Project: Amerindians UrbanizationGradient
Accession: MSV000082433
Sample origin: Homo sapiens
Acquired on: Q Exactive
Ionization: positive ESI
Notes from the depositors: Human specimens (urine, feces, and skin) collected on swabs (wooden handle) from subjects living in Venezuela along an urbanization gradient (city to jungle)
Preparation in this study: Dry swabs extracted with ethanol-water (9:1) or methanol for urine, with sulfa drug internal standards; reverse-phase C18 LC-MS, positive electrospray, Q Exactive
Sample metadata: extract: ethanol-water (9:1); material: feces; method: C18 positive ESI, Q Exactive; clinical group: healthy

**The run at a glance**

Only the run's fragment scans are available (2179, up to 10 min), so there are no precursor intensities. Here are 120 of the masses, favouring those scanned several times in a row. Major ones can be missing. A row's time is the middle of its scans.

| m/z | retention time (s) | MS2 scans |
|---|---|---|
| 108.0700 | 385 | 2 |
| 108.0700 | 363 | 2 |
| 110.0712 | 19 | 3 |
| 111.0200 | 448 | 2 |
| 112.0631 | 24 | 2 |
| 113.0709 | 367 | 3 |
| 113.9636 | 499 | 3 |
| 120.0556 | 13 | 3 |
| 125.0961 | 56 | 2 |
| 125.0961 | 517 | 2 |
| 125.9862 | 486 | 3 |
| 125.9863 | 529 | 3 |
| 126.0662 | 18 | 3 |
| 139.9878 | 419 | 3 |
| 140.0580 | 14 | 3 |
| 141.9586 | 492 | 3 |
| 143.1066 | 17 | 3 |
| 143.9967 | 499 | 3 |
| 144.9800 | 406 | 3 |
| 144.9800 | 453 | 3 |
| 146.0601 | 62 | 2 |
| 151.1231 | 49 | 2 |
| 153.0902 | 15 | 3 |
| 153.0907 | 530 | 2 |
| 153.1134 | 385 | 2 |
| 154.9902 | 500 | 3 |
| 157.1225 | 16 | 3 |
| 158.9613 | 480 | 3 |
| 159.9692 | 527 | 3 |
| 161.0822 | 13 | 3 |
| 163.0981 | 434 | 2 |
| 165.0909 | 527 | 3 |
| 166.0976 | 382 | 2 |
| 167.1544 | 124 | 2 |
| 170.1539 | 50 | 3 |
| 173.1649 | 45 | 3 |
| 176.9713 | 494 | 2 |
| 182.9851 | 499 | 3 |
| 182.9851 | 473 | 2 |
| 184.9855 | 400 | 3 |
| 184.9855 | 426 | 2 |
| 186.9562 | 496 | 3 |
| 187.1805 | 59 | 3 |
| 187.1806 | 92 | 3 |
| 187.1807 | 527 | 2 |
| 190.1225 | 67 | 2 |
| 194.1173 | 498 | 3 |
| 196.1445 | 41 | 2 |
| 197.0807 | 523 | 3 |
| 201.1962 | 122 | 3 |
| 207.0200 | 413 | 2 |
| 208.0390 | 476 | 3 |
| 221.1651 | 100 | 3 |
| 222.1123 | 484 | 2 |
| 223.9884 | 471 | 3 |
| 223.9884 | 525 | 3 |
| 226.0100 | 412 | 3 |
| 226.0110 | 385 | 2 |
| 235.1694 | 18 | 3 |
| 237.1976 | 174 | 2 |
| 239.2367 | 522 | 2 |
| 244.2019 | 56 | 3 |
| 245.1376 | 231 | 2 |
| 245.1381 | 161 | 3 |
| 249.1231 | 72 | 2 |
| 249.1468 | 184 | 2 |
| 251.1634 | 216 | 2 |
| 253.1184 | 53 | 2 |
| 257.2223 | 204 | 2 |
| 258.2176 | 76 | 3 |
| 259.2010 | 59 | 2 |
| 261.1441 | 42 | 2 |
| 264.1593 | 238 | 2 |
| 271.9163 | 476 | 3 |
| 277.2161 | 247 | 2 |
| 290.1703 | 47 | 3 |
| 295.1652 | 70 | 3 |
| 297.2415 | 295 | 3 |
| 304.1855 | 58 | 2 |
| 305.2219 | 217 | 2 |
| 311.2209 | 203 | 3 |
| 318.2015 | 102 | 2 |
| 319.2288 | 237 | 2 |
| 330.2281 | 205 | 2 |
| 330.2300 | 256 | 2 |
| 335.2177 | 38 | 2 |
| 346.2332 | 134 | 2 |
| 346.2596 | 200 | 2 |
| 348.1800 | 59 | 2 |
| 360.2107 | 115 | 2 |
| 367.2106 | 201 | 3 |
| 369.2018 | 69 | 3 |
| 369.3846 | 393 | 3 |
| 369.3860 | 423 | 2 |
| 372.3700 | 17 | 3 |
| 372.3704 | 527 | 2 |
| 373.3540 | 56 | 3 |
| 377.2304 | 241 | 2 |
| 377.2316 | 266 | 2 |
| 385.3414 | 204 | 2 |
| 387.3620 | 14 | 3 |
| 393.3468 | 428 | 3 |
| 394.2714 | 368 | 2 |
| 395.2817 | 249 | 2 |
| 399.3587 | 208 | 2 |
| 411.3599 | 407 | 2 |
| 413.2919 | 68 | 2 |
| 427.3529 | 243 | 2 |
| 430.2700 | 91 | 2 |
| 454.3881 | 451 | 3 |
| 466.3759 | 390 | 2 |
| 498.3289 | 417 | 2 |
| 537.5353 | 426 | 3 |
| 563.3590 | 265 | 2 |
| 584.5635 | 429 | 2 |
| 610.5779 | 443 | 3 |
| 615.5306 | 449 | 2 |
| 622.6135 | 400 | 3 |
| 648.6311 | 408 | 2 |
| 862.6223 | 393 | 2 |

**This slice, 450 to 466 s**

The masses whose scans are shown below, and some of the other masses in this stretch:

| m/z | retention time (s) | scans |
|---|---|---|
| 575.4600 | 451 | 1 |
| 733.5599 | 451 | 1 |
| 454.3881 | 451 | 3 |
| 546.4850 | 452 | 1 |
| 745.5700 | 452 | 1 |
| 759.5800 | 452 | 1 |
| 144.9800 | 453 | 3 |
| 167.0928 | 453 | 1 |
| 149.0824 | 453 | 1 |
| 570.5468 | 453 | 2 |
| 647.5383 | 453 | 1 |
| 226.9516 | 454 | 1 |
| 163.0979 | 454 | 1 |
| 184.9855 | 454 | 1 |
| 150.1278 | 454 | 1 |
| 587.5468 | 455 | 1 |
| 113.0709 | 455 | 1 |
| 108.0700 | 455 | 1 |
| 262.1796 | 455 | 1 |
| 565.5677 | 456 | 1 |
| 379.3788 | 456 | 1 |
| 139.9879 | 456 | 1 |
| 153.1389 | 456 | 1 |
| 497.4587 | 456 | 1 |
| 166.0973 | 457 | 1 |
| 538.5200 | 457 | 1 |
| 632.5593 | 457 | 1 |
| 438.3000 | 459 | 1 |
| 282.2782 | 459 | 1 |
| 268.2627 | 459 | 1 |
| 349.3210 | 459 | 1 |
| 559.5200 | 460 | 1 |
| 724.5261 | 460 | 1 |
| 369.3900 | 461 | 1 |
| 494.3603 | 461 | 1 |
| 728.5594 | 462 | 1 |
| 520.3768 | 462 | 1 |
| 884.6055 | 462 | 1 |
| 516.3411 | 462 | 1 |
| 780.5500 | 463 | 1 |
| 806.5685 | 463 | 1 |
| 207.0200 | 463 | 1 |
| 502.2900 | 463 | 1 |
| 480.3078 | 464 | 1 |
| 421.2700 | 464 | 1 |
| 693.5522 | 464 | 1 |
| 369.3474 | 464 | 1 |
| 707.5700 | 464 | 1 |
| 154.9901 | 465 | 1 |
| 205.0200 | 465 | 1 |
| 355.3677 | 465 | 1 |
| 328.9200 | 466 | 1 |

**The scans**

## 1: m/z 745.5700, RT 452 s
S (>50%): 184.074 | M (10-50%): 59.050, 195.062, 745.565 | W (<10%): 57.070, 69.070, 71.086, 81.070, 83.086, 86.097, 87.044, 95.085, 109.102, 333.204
By mass alone: 109.102 C8H13+, 95.085 C7H11+, 87.044 C4H7O2+, 86.097 C5H12N+, 83.086 C6H11+, 81.070 C6H9+, 71.086 C5H11+, 69.070 C5H9+, 59.050 C3H7O+, 57.070 C4H9+. No formula scored well. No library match.

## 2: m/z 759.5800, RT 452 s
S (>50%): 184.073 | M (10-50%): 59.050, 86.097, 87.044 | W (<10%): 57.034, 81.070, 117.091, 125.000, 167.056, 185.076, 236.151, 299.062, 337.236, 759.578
By mass alone: 87.044 C4H7O2+, 86.097 C5H12N+, 59.050 C3H7O+. No formula scored well. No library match.

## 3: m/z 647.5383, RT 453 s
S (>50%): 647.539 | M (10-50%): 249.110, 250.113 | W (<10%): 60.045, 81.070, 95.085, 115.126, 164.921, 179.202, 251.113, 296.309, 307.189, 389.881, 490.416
By mass alone: 95.085 C7H11+, 81.070 C6H9+, 60.045 C2H6NO+. No formula scored well. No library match.

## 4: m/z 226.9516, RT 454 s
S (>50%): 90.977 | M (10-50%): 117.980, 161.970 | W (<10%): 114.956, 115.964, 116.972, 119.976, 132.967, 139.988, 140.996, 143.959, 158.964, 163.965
Reads as salt cluster ion.

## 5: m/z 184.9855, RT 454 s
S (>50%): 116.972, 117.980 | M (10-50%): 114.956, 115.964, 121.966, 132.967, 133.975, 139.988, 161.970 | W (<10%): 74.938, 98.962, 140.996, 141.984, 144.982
Reads as inorganic or metal-containing ion.

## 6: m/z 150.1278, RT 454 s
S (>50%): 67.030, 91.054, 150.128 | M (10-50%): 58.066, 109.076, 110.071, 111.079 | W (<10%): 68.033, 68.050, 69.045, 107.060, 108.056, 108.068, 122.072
Composition C10H16N+; not identified further.

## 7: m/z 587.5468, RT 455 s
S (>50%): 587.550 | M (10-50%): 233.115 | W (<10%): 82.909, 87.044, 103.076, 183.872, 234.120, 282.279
Composition C36H72N2NaO2+; not identified further. This ion alone may not settle the call.

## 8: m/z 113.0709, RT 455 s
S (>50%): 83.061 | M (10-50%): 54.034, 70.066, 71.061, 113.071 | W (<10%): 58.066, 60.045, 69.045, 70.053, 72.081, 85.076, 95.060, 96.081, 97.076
Ion C5H9N2O+, likely [M+H]+ of C5H8N2O; structure open.
Peak assignments: 54.034 C3H4N+ (C2H5NO lost); 69.045 C3H5N2+ (C2H4O lost); 70.066 C4H8N+ (HNCO lost); 71.061 C3H7N2+ (C2H2O lost); 83.061 C4H7N2+ (CH2O lost); 95.060 C5H7N2+ (H2O lost); 113.071 precursor

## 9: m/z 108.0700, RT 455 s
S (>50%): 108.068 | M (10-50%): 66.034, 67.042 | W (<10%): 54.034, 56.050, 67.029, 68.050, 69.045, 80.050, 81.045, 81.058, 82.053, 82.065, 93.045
By mass alone: 93.045 C5H5N2+, 81.045 C4H5N2+, 80.050 C5H6N+, 68.050 C4H6N+, 67.029 C3H3N2+, 66.034 C4H4N+. No formula scored well. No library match.

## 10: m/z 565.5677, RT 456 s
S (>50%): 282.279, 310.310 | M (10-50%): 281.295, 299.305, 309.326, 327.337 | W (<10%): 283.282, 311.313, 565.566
[M+H]+ of C36H72N2O2; probably N-[2-(hexadecanoylamino)ethyl]octadecanamide, CCCCCCCCCCCCCCCCCC(=O)NCCNC(=O)CCCCCCCCCCCCCCC or a near isomer. Class: Fatty Acyls.
Peak assignments: 281.295 C18H37N2+; 282.279 C18H36NO+; 299.305 C18H39N2O+; 309.326 C20H41N2+; 310.310 C20H40NO+; 327.337 C20H43N2O+; 565.566 precursor

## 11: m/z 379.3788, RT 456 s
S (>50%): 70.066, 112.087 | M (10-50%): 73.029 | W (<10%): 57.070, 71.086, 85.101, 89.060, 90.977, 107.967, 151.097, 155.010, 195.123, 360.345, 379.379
By mass alone: 89.060 C4H9O2+, 73.029 C3H5O2+, 70.066 C4H8N+. Commonly read as 70.066 (proline immonium), though other structures fit. No formula scored well. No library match.

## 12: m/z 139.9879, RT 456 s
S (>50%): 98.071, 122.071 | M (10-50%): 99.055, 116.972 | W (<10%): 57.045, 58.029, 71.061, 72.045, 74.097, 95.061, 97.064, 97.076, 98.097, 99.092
Reads as inorganic or metal-containing ion. This scan alone may not settle the call.

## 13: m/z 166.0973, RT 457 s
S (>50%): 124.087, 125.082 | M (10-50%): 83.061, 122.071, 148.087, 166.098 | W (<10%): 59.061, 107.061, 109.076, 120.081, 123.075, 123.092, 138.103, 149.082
Ion C8H12N3O+, likely [M+H]+ of C8H11N3O; structure open.
Candidates for C8H11N3O [M+H]+, with the chance of each: N-[(2-methylpyrimidin-4-yl)methyl]acetamide, CC(=O)NCc1ccnc(C)n1 (0.05); CC(=O)Cc1cnc(C)nc1N (in silico) (0.05); Cc1ncc(CCC=O)c(N)n1 (in silico) (0.03); none of these (0.87)
Peak assignments: 83.061 C4H7N2+ (C4H5NO lost); 107.061 C6H7N2+ (C2H5NO lost); 122.071 C6H8N3+ (C2H4O lost); 124.087 C6H10N3+ (C2H2O lost); 148.087 C8H10N3+ (H2O lost); 166.098 precursor

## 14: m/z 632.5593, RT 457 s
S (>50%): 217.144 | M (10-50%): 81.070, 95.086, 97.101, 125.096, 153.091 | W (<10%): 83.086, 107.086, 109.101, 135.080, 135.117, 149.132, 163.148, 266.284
Best ion formula, uncertain: C40H74NO4+. This scan alone may not settle the call.
Peak assignments: 81.070 C6H9+; 83.086 C6H11+; 95.086 C7H11+; 97.101 C7H13+; 107.086 C8H11+; 109.101 C8H13+; 125.096 C8H13O+; 135.080 C9H11O+; 135.117 C10H15+; 149.132 C11H17+; 153.091 C9H13O2+; 163.148 C12H19+; 217.144 C11H21O4+; 266.284 C18H36N+

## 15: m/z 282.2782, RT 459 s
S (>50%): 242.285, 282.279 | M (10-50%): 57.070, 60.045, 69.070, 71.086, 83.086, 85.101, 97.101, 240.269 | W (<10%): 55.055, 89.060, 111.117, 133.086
Best ion formula, uncertain: C18H36NO+. May be an in-source fragment.
Peak assignments: 55.055 C4H7+; 57.070 C4H9+; 60.045 C2H6NO+; 69.070 C5H9+; 71.086 C5H11+; 83.086 C6H11+; 85.101 C6H13+; 97.101 C7H13+; 111.117 C8H15+; 240.269 C16H34N+ (C2H2O lost); 282.279 precursor

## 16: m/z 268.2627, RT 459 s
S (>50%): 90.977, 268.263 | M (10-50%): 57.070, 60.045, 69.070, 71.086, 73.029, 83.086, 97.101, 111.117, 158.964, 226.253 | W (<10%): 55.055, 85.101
Best ion formula, uncertain: C17H34NO+.
Candidates for C17H33NO [M+H]+, with the chance of each: N-[(E)-pentadec-2-enyl]acetamide, CCCCCCCCCCCCC=CCNC(C)=O (0.37); none of these (0.63)
Peak assignments: 55.055 C4H7+; 57.070 C4H9+; 60.045 C2H6NO+; 69.070 C5H9+; 71.086 C5H11+; 83.086 C6H11+; 85.101 C6H13+; 97.101 C7H13+; 111.117 C8H15+; 226.253 C15H32N+ (C2H2O lost); 268.263 precursor

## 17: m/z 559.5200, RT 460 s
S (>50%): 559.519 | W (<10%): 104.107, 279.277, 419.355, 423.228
Tentatively N-[2-(hexadecanoylamino)ethyl]hexadecanamide, CCCCCCCCCCCCCCCC(=O)NCCNC(=O)CCCCCCCCCCCCCCC or a related isomer (C34H68N2O2, [M+Na]+). This ion alone may not settle the call.
Peak assignments: 104.107 C5H14NO+; 279.277 C16H36N2Na+; 559.519 precursor

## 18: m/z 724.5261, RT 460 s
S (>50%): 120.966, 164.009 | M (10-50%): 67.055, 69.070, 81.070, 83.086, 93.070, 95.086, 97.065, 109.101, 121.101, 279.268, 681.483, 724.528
Composition C39H76NNaO7P+; not identified further. Class: Glycerophospholipids.
Peak assignments: 67.055 C5H7+; 69.070 C5H9+; 81.070 C6H9+; 83.086 C6H11+; 93.070 C7H9+; 95.086 C7H11+; 97.065 C6H9O+; 109.101 C8H13+; 164.009 C2H8NNaO4P+; 279.268 C19H35O+; 681.483 C37H71NaO7P+ (C2H5N lost); 724.528 precursor

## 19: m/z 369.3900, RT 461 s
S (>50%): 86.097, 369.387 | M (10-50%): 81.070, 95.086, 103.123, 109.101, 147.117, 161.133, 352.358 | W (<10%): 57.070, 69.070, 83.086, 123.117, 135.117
By mass alone: 161.133 C12H17+, 147.117 C11H15+, 135.117 C10H15+, 123.117 C9H15+, 109.101 C8H13+, 103.123 C5H15N2+, 95.086 C7H11+, 86.097 C5H12N+, 83.086 C6H11+, 81.070 C6H9+, 69.070 C5H9+, 57.070 C4H9+. Commonly read as 86.097 (leucine or isoleucine immonium), though other structures fit. No formula scored well. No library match.

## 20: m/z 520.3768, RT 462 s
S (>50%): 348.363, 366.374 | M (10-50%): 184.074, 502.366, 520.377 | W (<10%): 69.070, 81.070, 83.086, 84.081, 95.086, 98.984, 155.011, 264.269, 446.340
Ion C27H55NO6P+, likely [M+H]+ of C27H54NO6P; structure open. Class: Glycerophospholipids.
Peak assignments: 69.070 C5H9+; 81.070 C6H9+; 83.086 C6H11+; 84.081 C5H10N+; 95.086 C7H11+; 98.984 H4O4P+; 155.011 C3H8O5P+; 184.074 C5H15NO4P+; 264.269 C18H34N+; 348.363 C24H46N+; 366.374 C24H48NO+; 446.340 C24H49NO4P+ (C3H6O2 lost); 502.366 C27H53NO5P+ (H2O lost); 520.377 precursor

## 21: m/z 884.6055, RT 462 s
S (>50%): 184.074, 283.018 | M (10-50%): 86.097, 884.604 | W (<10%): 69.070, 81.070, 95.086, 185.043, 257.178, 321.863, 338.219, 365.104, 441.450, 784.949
By mass alone: 95.086 C7H11+, 86.097 C5H12N+, 81.070 C6H9+, 69.070 C5H9+. No formula scored well. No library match.

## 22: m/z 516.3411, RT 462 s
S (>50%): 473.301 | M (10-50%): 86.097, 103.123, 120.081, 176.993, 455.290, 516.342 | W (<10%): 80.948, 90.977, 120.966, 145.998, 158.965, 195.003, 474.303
Probably LPE O-20:1, C25H52NO6P, as [M+Na]+.
Peak assignments: 86.097 C5H12N+; 120.081 C8H10N+; 145.998 C2H6NNaO3P+; 176.993 C3H7NaO5P+; 195.003 C3H9NaO6P+; 455.290 C23H45NaO5P+ (C2H7NO lost); 473.301 C23H47NaO6P+ (C2H5N lost); 516.342 precursor

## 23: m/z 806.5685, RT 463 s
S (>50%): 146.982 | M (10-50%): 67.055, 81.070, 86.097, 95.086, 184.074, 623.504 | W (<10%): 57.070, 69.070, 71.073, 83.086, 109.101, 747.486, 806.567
Ion C44H82NNaO8P+, likely [M+Na]+ of C44H82NO8P; structure open. Class: Glycerophospholipids.
Peak assignments: 57.070 C4H9+; 67.055 C5H7+; 69.070 C5H9+; 81.070 C6H9+; 83.086 C6H11+; 86.097 C5H12N+; 95.086 C7H11+; 146.982 C2H5NaO4P+; 806.567 precursor

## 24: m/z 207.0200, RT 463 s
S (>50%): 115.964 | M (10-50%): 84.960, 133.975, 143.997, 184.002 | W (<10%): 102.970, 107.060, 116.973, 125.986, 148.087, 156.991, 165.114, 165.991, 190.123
Reads as inorganic or metal-containing ion.

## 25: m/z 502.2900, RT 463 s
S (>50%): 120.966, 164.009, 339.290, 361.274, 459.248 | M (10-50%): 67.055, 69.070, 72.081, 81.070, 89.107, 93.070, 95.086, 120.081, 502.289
Composition C23H46NNaO7P+; not identified further. Class: Glycerophospholipids.
Peak assignments: 67.055 C5H7+; 69.070 C5H9+; 72.081 C4H10N+; 81.070 C6H9+; 93.070 C7H9+; 95.086 C7H11+; 120.081 C8H10N+; 164.009 C2H8NNaO4P+; 339.290 C21H39O3+; 459.248 C21H41NaO7P+ (C2H5N lost); 502.289 precursor

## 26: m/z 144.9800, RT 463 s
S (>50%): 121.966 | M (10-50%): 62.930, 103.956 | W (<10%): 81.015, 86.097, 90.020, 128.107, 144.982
Reads as inorganic or metal-containing ion. This scan alone may not settle the call.

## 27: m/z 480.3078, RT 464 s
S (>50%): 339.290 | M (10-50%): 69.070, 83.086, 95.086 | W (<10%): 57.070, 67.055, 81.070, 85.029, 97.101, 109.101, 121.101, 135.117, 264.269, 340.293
Lipid: LPE 18:1 (C23H46NO7P, [M+H]+).
Peak assignments: 57.070 C4H9+; 67.055 C5H7+; 69.070 C5H9+; 81.070 C6H9+; 83.086 C6H11+; 85.029 C4H5O2+; 95.086 C7H11+; 97.101 C7H13+; 109.101 C8H13+; 135.117 C10H15+; 264.269 C18H34N+; 339.290 C21H39O3+

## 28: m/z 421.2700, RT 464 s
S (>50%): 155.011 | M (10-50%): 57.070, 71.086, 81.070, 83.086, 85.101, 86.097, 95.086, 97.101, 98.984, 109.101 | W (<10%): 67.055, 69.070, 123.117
By mass alone: 123.117 C9H15+, 109.101 C8H13+, 97.101 C7H13+, 95.086 C7H11+, 86.097 C5H12N+, 85.101 C6H13+, 83.086 C6H11+, 81.070 C6H9+, 71.086 C5H11+, 69.070 C5H9+, 67.055 C5H7+, 57.070 C4H9+. No formula scored well. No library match.

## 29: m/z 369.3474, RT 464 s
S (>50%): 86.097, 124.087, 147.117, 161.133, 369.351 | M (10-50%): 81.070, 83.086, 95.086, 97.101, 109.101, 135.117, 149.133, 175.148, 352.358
By mass alone: 161.133 C12H17+, 149.133 C11H17+, 147.117 C11H15+, 135.117 C10H15+, 109.101 C8H13+, 97.101 C7H13+, 95.086 C7H11+, 86.097 C5H12N+, 83.086 C6H11+, 81.070 C6H9+. Commonly read as 86.097 (leucine or isoleucine immonium), though other structures fit. No formula scored well. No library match.

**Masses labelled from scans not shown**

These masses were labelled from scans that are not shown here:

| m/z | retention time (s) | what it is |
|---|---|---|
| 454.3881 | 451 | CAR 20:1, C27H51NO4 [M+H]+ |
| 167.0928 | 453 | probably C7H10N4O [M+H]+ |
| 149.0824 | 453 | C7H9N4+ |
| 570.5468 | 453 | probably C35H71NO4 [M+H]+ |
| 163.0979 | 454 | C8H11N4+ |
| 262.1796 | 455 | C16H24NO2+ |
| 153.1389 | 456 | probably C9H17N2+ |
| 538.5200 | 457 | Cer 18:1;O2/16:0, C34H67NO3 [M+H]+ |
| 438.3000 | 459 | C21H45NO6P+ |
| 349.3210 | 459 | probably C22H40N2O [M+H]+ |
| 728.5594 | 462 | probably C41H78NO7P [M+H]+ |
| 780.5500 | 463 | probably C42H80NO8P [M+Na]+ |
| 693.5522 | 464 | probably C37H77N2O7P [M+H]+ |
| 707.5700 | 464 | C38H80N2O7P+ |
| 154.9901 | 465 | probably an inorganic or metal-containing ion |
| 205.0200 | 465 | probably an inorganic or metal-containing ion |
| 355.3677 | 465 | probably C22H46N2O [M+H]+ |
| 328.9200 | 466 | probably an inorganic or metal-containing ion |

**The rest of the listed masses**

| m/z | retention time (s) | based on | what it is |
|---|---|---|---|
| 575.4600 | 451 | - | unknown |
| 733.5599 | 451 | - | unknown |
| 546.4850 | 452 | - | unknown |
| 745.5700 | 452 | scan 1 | unknown |
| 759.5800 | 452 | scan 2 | unknown |
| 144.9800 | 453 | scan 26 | probably an inorganic or metal-containing ion |
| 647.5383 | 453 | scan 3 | unknown |
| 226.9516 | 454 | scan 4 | probably a salt cluster ion |
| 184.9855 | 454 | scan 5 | probably an inorganic or metal-containing ion |
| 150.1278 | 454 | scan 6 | probably C10H16N+ |
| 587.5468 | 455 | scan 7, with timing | probably [M+Na]+ of the molecule that gives 565.5677 (likely N-[2-(hexadecanoylamino)ethyl]octadecanamide or an isomer), usually a lab contaminant |
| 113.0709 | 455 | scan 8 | probably C5H8N2O [M+H]+ |
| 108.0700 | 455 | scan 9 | unknown |
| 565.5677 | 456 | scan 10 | likely N-[2-(hexadecanoylamino)ethyl]octadecanamide or an isomer, C36H72N2O2 [M+H]+, usually a lab contaminant |
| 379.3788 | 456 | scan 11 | unknown |
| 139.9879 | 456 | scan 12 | probably an inorganic or metal-containing ion |
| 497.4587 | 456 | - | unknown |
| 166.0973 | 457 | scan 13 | probably C8H11N3O [M+H]+ |
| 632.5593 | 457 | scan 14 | tentatively C40H74NO4+ |
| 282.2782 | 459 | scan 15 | tentatively C18H36NO+ |
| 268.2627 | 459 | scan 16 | tentatively C17H34NO+ |
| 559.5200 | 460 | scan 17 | tentatively N-[2-(hexadecanoylamino)ethyl]hexadecanamide or an isomer, C34H68N2O2 [M+Na]+, usually a lab contaminant |
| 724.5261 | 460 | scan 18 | C39H76NNaO7P+ |
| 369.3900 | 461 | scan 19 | unknown |
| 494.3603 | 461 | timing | probably [M+H]+ of the molecule that gives 516.3411 (likely LPE O-20:1) |
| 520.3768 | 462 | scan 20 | probably C27H54NO6P [M+H]+ |
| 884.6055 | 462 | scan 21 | unknown |
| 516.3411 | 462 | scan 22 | likely LPE O-20:1, C25H52NO6P [M+Na]+ |
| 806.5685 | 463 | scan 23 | probably C44H82NO8P [M+Na]+ |
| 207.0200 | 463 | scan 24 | probably an inorganic or metal-containing ion |
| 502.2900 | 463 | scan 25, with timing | probably [M+Na]+ of the molecule that gives 480.3078 (LPE 18:1) |
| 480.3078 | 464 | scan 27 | LPE 18:1, C23H46NO7P [M+H]+ |
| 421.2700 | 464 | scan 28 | unknown |
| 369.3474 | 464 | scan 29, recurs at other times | unknown (perhaps background, or a peak's tail) |

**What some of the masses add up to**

- At 456 s, 2 masses probably come from one molecule, likely N-[2-(hexadecanoylamino)ethyl]octadecanamide or an isomer (C36H72N2O2), usually a lab contaminant: 565.5677 [M+H]+ and 587.5468 [M+Na]+.
- At 462 s, 2 masses probably come from one molecule, likely LPE O-20:1 (C25H52NO6P): 516.3411 [M+Na]+ and 494.3603 [M+H]+.
- At 464 s, 2 masses probably come from one molecule, LPE 18:1 (C23H46NO7P): 480.3078 [M+H]+ and 502.2900 [M+Na]+.